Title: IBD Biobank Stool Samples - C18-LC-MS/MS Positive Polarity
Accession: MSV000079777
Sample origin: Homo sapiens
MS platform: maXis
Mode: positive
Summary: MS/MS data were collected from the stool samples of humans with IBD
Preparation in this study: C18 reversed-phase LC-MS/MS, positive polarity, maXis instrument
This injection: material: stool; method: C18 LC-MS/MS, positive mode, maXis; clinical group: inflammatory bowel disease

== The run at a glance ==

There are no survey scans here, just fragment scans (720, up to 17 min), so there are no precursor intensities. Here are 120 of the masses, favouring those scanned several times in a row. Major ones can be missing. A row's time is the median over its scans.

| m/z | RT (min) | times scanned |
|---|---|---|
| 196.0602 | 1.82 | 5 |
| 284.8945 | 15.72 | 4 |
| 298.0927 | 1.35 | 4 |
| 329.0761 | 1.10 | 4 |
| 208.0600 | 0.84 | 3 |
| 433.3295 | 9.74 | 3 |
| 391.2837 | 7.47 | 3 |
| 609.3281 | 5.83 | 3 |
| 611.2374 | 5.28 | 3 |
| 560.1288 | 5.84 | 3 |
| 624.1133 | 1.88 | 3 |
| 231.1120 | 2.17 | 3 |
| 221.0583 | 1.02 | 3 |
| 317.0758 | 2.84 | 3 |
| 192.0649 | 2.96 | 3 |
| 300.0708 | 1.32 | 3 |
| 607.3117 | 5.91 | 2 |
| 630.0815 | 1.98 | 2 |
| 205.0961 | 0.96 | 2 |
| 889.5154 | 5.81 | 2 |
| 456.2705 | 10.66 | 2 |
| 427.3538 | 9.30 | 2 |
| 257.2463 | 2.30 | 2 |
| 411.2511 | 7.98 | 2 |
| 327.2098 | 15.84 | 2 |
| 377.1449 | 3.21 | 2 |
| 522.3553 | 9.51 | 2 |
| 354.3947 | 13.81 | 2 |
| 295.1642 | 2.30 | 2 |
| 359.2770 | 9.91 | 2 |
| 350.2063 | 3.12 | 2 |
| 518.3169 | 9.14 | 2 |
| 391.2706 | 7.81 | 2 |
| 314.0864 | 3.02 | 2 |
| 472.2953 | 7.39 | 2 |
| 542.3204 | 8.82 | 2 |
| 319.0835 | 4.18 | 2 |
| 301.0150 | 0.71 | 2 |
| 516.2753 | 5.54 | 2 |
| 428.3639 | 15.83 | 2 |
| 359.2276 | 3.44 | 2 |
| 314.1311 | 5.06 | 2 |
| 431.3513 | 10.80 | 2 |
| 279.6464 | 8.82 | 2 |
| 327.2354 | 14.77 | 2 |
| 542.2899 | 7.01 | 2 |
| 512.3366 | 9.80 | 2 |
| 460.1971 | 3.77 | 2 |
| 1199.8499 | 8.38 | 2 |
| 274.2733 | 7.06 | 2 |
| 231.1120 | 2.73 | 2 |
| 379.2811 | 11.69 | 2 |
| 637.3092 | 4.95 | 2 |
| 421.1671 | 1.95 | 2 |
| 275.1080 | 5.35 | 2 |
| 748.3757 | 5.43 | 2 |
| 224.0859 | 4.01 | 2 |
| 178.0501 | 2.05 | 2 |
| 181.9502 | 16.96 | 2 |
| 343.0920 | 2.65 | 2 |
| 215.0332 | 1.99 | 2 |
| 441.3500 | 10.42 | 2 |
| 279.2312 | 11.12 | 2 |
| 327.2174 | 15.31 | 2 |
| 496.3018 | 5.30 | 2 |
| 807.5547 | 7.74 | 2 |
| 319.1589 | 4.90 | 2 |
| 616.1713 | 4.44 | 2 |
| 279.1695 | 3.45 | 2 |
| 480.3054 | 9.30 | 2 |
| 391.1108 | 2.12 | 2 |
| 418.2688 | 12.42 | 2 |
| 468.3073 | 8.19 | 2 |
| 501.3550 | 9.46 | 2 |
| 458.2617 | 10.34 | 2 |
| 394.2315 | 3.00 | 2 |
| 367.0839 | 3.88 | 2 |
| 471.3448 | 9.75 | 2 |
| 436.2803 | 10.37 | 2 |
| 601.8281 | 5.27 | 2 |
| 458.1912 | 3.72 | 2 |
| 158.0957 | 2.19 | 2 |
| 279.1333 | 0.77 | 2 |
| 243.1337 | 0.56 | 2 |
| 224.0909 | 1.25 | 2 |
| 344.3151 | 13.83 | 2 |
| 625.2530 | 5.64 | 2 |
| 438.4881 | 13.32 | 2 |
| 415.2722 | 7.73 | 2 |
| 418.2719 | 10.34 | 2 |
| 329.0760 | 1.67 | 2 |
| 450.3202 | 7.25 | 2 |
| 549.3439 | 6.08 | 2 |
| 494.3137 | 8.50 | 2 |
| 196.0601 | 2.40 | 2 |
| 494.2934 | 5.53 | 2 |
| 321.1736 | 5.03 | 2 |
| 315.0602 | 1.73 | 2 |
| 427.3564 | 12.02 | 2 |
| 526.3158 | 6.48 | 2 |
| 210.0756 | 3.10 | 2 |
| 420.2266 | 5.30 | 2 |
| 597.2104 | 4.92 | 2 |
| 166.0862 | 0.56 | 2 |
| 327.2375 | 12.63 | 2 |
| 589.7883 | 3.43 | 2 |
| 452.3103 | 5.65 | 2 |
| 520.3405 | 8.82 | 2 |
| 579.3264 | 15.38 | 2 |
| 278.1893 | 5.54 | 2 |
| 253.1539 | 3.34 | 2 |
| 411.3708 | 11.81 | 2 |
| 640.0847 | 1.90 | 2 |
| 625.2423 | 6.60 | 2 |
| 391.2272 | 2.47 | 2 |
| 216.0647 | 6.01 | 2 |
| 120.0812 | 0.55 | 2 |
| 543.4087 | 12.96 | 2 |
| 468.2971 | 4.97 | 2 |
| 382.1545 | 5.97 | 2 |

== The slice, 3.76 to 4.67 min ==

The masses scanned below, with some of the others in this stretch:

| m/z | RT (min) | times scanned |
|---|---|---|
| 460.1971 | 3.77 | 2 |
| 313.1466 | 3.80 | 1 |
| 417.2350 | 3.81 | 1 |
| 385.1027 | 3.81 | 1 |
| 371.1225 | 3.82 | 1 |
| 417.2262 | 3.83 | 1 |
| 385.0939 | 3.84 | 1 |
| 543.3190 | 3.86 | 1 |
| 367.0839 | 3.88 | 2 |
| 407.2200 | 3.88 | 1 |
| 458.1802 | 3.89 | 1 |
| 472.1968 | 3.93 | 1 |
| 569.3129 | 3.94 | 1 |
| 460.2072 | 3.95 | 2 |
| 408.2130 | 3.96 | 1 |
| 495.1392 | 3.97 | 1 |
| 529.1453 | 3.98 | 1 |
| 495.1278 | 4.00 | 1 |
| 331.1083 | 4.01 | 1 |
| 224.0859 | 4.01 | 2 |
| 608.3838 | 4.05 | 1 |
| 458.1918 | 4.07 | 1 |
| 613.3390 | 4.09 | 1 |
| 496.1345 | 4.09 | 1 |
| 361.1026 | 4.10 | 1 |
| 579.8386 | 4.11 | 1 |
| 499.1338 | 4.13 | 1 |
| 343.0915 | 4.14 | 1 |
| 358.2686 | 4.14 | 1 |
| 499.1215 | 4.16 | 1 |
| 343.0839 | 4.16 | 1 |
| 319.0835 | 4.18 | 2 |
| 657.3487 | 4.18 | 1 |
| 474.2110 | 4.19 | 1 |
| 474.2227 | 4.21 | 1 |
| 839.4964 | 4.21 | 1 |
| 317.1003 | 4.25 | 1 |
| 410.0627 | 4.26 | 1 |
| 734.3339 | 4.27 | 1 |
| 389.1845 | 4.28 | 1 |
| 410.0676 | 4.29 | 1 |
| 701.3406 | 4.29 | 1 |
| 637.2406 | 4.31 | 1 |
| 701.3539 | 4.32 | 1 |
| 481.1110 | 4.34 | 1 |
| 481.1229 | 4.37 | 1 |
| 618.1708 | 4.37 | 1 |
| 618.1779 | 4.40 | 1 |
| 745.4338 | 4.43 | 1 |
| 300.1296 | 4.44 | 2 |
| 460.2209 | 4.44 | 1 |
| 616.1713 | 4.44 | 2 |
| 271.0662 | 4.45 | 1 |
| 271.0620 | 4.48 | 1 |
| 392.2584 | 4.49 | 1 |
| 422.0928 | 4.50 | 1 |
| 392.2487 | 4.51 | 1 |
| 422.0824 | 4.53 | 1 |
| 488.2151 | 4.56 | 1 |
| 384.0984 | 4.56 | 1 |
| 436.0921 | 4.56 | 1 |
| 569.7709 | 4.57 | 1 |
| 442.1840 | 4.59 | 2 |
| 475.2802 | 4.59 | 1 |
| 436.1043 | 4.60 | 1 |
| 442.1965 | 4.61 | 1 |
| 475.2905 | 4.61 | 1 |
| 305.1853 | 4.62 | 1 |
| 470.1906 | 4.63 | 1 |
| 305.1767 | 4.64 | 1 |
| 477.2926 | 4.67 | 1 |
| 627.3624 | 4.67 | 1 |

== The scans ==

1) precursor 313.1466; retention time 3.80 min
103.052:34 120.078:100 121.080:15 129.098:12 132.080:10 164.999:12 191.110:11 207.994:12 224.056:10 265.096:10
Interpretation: By mass alone: 132.080 C9H10N+. No confident formula. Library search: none.

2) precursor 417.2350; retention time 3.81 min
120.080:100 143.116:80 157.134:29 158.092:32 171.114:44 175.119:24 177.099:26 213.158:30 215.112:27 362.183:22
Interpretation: By mass alone: 120.080 C8H10N+. Commonly read as 120.080 (phenylalanine immonium), though other structures fit. No confident formula. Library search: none.

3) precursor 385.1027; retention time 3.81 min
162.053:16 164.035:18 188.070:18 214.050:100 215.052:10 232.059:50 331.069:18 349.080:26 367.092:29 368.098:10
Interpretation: Best ion formula, uncertain: C19H17N2O7+. (p = 0.70).
Peak formulas, by exact mass:
  367.092: C19H15N2O6+ loss of H2O
  349.080: C19H13N2O5+ loss of 2 H2O
  331.069: C19H11N2O4+ loss of 3 H2O
  232.059: C12H10NO4+
  214.050: C12H8NO3+
  188.070: C11H10NO2+

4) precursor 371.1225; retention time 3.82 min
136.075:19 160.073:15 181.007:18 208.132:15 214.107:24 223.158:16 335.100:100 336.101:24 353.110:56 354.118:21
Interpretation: Best ion formula, uncertain: C19H19N2O6+. (p = 0.55).
Peak formulas, by exact mass:
  354.118: C19H18N2O5+•
  353.110: C19H17N2O5+ loss of H2O
  335.100: C19H15N2O4+ loss of 2 H2O
  136.075: C8H10NO+

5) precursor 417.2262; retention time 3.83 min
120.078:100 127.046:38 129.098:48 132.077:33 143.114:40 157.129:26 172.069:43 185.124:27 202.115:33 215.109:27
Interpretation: No confident formula. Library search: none.

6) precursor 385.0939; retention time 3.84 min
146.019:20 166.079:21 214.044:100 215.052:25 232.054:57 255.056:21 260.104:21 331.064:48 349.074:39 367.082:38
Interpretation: Precursor loses H2O to 367.082, 2 H2O to 349.074. No confident formula. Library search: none.

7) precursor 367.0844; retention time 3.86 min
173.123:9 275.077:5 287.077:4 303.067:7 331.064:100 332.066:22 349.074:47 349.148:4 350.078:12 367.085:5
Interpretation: Precursor loses H2O to 349.074, 2 H2O to 331.064. Tentative formulas, best first: C16H17FN2O5P+, score 0.55. Top candidate: [M+H]+ of C16H16FN2O5P. Under C16H17FN2O5P+: assigned product ions: 349.074 C16H15FN2O4P+, 331.064 C16H13FN2O3P+. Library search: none.

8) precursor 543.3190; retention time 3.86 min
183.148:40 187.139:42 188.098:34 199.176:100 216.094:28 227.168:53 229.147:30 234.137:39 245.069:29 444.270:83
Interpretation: No confident formula. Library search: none.

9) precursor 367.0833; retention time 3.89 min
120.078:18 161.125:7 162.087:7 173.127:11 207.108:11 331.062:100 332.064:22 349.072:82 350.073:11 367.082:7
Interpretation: Precursor loses H2O to 349.072, 2 H2O to 331.062. No confident formula. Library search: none.

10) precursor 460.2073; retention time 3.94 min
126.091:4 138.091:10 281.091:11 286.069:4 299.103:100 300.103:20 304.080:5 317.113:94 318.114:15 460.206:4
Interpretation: Best ion formula, uncertain: C23H30N3O7+. (p = 0.73).
Peak formulas, by exact mass:
  460.206: precursor
  317.113: C16H17N2O5+
  304.080: C15H14NO6+
  299.103: C16H15N2O4+
  281.091: C16H13N2O3+
  138.091: C8H12NO+
  126.091: C7H12NO+

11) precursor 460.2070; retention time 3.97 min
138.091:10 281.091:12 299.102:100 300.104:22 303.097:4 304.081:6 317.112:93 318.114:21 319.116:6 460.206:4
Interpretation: Best ion formula, uncertain: C23H30N3O7+. (p = 0.73).
Peak formulas, by exact mass:
  460.206: precursor
  317.112: C16H17N2O5+
  304.081: C15H14NO6+
  303.097: C15H15N2O5+
  299.102: C16H15N2O4+
  281.091: C16H13N2O3+
  138.091: C8H12NO+

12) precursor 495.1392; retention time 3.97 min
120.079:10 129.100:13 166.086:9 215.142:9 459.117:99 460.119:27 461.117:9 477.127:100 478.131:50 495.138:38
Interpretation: C18H20FN8O8+ fits the precursor's mass; [M+H]+ of C18H19FN8O8. Structure not assigned.
Peak formulas, by exact mass:
  495.138: precursor
  477.127: C18H18FN8O7+ loss of H2O
  461.117: C17H17N8O8+ loss of CH3F
  459.117: C18H16FN8O6+ loss of 2 H2O
  120.079: C8H10N+

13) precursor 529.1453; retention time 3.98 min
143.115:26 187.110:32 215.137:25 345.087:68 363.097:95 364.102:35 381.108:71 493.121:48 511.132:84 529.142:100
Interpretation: Precursor loses H2O to 511.132, 2 H2O to 493.121. Tentative formulas, best first: C25H25N2O11+, score 0.26. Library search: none.

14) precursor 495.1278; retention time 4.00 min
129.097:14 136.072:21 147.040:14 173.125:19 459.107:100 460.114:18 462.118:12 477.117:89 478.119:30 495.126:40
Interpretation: Best ion formula, uncertain: C26H23O10+. (p = 0.76).
Peak formulas, by exact mass:
  495.126: precursor
  477.117: C26H21O9+ loss of H2O
  460.114: C26H20O8+•
  459.107: C26H19O8+ loss of 2 H2O

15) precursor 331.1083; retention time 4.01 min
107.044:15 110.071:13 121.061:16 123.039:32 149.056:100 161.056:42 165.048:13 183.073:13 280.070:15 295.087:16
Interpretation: Precursor loses 2 H2O to 295.087. No confident formula. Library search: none.

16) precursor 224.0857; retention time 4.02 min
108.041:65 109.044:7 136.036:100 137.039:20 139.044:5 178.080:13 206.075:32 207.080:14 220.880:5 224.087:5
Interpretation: Precursor loses H2O to 206.075, CH2O2 to 178.080. No confident formula. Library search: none.

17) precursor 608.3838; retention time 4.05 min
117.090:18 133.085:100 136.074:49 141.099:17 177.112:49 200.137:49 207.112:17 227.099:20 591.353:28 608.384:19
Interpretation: Best ion formula, uncertain: C26H58NO14+. This scan alone may not settle the call.

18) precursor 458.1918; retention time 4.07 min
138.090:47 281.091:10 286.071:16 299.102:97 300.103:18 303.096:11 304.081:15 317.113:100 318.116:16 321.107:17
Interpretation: Best ion formula, uncertain: C23H28N3O7+. (p = 0.82).
Peak formulas, by exact mass:
  321.107: C15H17N2O6+
  317.113: C16H17N2O5+
  304.081: C15H14NO6+
  303.096: C15H15N2O5+
  299.102: C16H15N2O4+
  286.071: C15H12NO5+
  281.091: C16H13N2O3+
  138.090: C8H12NO+

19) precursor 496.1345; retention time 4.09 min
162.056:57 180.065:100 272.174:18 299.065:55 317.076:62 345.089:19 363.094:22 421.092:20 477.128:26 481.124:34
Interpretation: No confident formula. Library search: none.

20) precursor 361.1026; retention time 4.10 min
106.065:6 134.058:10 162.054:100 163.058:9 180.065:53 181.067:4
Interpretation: Likely formula C17H16N2O7 ([M+H]+, ion C17H17N2O7+). (p = 0.91).
Peak formulas, by exact mass:
  180.065: C9H10NO3+
  162.054: C9H8NO2+
  134.058: C8H8NO+
  106.065: C7H8N+

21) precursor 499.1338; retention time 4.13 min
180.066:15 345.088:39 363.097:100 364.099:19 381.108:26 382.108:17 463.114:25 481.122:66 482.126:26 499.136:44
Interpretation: Precursor loses H2O to 481.122, 2 H2O to 463.114. No confident formula. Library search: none.

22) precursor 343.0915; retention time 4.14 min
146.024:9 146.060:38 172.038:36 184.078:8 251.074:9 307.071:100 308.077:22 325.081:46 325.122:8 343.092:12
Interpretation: Likely formula C17H14N2O6 ([M+H]+, ion C17H15N2O6+). (p = 0.88).
Peak formulas, by exact mass:
  343.092: precursor
  325.081: C17H13N2O5+ loss of H2O
  307.071: C17H11N2O4+ loss of 2 H2O
  172.038: C10H6NO2+
  146.060: C9H8NO+

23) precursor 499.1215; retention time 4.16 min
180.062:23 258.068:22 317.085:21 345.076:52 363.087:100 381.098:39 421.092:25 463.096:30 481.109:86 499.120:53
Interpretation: Precursor loses H2O to 481.109. Tentative formulas, best first: C23H24NaO11+, score 0.33; C24H20N4NaO7+, score 0.13. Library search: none.

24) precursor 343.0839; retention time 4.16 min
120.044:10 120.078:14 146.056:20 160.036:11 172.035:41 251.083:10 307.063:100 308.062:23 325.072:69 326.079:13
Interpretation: Best ion formula, uncertain: C18H16ClN2O3+. (p = 0.53).
Peak formulas, by exact mass:
  326.079: C18H15ClN2O2+•
  325.072: C18H14ClN2O2+ loss of H2O
  307.063: C18H12ClN2O+ loss of 2 H2O
  120.044: C7H6NO+

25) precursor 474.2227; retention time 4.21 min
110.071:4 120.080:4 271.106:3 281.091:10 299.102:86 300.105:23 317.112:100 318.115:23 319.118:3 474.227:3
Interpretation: The ion is C24H32N3O7+. (p = 0.96).
Peak formulas, by exact mass:
  474.227: precursor
  317.112: C16H17N2O5+
  299.102: C16H15N2O4+
  281.091: C16H13N2O3+

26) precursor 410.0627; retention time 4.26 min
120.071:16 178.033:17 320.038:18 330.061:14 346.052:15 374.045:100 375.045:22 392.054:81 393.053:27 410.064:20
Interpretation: Tentative formulas, best first: C16H16N3O8S+, score 0.17. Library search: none.

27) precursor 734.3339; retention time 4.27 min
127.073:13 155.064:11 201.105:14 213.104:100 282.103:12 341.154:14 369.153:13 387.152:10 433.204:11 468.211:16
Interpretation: No confident formula. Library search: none.

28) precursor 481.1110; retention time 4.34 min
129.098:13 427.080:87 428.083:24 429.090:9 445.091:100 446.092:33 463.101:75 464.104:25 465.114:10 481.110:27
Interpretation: Precursor loses H2O to 463.101, 2 H2O to 445.091, 3 H2O to 427.080. No confident formula. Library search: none.

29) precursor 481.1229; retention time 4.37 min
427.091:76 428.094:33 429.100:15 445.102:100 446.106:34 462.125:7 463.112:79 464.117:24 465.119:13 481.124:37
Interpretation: Precursor loses H2O to 463.112, 2 H2O to 445.102, 3 H2O to 427.091. Tentative formulas, best first: C21H21F3N4O4P+, score 0.11. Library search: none.

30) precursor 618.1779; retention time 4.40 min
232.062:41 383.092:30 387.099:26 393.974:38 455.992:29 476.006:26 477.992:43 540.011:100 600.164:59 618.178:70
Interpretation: Precursor loses H2O to 600.164. No confident formula. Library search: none.

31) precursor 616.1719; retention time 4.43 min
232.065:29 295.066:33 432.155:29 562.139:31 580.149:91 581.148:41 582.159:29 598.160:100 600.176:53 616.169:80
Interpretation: Precursor loses H2O to 598.160, 2 H2O to 580.149, 3 H2O to 562.139. Tentative formulas, best first: C32H30ClF3NO6+, score 0.17; C33H25F3N3O6+, score 0.17; C33H28F2N3O5S+, score 0.17. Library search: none.

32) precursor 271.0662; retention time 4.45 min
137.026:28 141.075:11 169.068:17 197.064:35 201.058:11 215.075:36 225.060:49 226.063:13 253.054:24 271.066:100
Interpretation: Precursor loses CH2O2 to 225.060. No confident formula. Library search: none.

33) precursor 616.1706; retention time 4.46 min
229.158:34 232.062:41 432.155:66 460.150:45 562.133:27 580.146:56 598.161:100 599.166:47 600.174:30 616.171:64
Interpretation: Precursor loses H2O to 598.161, 2 H2O to 580.146. Tentative formulas, best first: C32H27FN3O9+, score 0.25; C29H28F2N3O10+, score 0.25; C31H30F3NO7P+, score 0.25. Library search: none.

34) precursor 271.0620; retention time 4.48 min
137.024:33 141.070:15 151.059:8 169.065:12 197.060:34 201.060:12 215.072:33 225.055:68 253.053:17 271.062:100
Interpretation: Precursor loses CH2O2 to 225.055, C2H2O3 to 197.060. By mass alone: 141.070 C11H9+. No confident formula. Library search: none.

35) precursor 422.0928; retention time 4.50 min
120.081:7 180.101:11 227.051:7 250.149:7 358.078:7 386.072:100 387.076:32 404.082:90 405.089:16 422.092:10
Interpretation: Precursor loses H2O to 404.082, 2 H2O to 386.072. By mass alone: 120.081 C8H10N+. Tentative formulas, best first: C19H15F3N3O5+, score 0.21. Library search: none.

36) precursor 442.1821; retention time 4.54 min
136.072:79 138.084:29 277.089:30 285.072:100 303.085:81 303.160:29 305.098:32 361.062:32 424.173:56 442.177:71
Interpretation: Precursor loses H2O to 424.173. No confident formula. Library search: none.

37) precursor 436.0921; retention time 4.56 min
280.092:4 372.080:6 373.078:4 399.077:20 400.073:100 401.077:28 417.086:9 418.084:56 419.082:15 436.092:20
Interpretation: Tentative formulas, best first: C19H16F2N3O7+, score 0.19. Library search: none.

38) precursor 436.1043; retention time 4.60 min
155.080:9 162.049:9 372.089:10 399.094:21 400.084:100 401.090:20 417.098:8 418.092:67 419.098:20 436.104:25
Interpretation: C15H16FN9O4P+ fits the precursor's mass; [M+H]+ of C15H15FN9O4P. Structure not assigned.
Peak formulas, by exact mass:
  436.104: precursor
  418.092: C15H14FN9O3P+ loss of H2O

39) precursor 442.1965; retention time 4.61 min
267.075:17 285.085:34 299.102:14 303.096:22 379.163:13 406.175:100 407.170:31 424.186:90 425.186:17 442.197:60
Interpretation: Likely formula C23H27N3O6 ([M+H]+, ion C23H28N3O6+). (p = 0.87).
Peak formulas, by exact mass:
  442.197: precursor
  424.186: C23H26N3O5+ loss of H2O
  406.175: C23H24N3O4+ loss of 2 H2O
  379.163: C22H23N2O4+ loss of CH5NO2
  303.096: C15H15N2O5+
  299.102: C16H15N2O4+
  285.085: C15H13N2O4+
  267.075: C15H11N2O3+

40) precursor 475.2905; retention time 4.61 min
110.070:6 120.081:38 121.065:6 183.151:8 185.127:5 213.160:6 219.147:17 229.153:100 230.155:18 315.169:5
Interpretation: Likely formula C25H38N4O5 ([M+H]+, ion C25H39N4O5+). (p = 0.99).
Peak formulas, by exact mass:
  315.169: C18H23N2O3+
  229.153: C11H21N2O3+
  213.160: C11H21N2O2+
  185.127: C9H17N2O2+
  121.065: C8H9O+
  120.081: C8H10N+
  110.070: C5H8N3+

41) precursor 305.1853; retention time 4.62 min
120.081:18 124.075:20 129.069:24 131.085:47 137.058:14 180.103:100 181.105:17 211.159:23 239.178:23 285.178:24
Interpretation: Best ion formula, uncertain: C17H25N2O3+. Much of the strong signal is not assigned to this ion.

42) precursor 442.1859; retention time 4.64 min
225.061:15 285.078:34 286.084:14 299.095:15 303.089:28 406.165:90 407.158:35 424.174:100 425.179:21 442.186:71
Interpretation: Best ion formula, uncertain: C24H28NO7+. (p = 0.55).
Peak formulas, by exact mass:
  442.186: precursor
  424.174: C24H26NO6+ loss of H2O
  406.165: C24H24NO5+ loss of 2 H2O
  225.061: C10H11NO5+•

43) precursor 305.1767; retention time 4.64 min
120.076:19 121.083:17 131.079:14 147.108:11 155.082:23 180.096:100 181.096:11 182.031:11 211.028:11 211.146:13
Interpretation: No confident formula. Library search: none.

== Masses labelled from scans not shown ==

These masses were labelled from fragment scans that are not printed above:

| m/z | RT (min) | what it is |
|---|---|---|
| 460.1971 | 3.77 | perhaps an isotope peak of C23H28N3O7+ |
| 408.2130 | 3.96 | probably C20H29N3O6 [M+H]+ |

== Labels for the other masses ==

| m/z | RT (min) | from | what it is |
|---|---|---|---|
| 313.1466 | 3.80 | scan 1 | not assigned |
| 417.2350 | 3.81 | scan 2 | not assigned |
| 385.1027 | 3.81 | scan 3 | tentatively C19H17N2O7+ |
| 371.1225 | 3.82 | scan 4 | tentatively C19H19N2O6+ |
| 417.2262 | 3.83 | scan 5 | not assigned |
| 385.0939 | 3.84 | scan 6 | not assigned |
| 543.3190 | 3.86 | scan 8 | not assigned |
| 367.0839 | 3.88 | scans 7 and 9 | not assigned |
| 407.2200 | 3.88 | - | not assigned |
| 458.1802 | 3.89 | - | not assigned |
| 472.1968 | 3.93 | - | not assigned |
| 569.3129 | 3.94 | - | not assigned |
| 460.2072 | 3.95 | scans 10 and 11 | tentatively C23H30N3O7+ |
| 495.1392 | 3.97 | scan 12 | probably C18H19FN8O8 [M+H]+ |
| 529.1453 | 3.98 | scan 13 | not assigned |
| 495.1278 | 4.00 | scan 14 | tentatively C26H23O10+ |
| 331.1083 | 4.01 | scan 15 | not assigned |
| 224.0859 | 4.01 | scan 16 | not assigned |
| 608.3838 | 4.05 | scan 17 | tentatively C26H58NO14+ |
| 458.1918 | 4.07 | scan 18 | tentatively C23H28N3O7+ |
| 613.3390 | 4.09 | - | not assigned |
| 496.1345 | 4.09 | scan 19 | not assigned |
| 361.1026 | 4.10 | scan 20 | probably C17H16N2O7 [M+H]+ |
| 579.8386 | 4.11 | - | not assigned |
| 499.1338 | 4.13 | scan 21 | not assigned |
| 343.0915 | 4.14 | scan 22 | probably C17H14N2O6 [M+H]+ |
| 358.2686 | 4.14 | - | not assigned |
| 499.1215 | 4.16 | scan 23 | not assigned |
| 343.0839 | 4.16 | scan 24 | tentatively C18H16ClN2O3+ |
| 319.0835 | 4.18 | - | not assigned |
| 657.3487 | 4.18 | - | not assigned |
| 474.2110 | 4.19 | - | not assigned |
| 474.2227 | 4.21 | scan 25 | C24H32N3O7+ |
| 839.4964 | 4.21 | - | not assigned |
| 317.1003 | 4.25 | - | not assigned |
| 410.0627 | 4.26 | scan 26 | not assigned |
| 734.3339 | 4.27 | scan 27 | not assigned |
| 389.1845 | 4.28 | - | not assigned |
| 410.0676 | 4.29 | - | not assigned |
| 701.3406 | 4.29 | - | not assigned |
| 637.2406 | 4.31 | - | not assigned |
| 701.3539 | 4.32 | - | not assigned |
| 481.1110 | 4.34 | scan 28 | not assigned |
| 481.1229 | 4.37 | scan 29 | not assigned |
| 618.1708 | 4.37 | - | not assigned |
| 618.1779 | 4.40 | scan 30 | not assigned |
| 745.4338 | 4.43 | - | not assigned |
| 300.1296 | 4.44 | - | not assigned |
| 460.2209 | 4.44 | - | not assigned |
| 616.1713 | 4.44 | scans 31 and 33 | not assigned |
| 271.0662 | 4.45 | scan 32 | not assigned |
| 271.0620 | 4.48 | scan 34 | not assigned |
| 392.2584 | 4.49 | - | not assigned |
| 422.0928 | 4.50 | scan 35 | not assigned |
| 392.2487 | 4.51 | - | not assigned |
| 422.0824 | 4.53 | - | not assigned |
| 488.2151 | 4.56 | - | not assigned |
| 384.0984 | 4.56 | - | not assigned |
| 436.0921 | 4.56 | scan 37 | not assigned |
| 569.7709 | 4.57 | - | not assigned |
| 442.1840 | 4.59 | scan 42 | tentatively C24H28NO7+ |
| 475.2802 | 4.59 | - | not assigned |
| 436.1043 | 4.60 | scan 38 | probably C15H15FN9O4P [M+H]+ |
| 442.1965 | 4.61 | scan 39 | probably C23H27N3O6 [M+H]+ |
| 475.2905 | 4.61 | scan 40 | probably C25H38N4O5 [M+H]+ |
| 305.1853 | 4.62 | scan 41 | tentatively C17H25N2O3+ (the spectrum may be mixed) |
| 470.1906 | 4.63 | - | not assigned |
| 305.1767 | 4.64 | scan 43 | not assigned |
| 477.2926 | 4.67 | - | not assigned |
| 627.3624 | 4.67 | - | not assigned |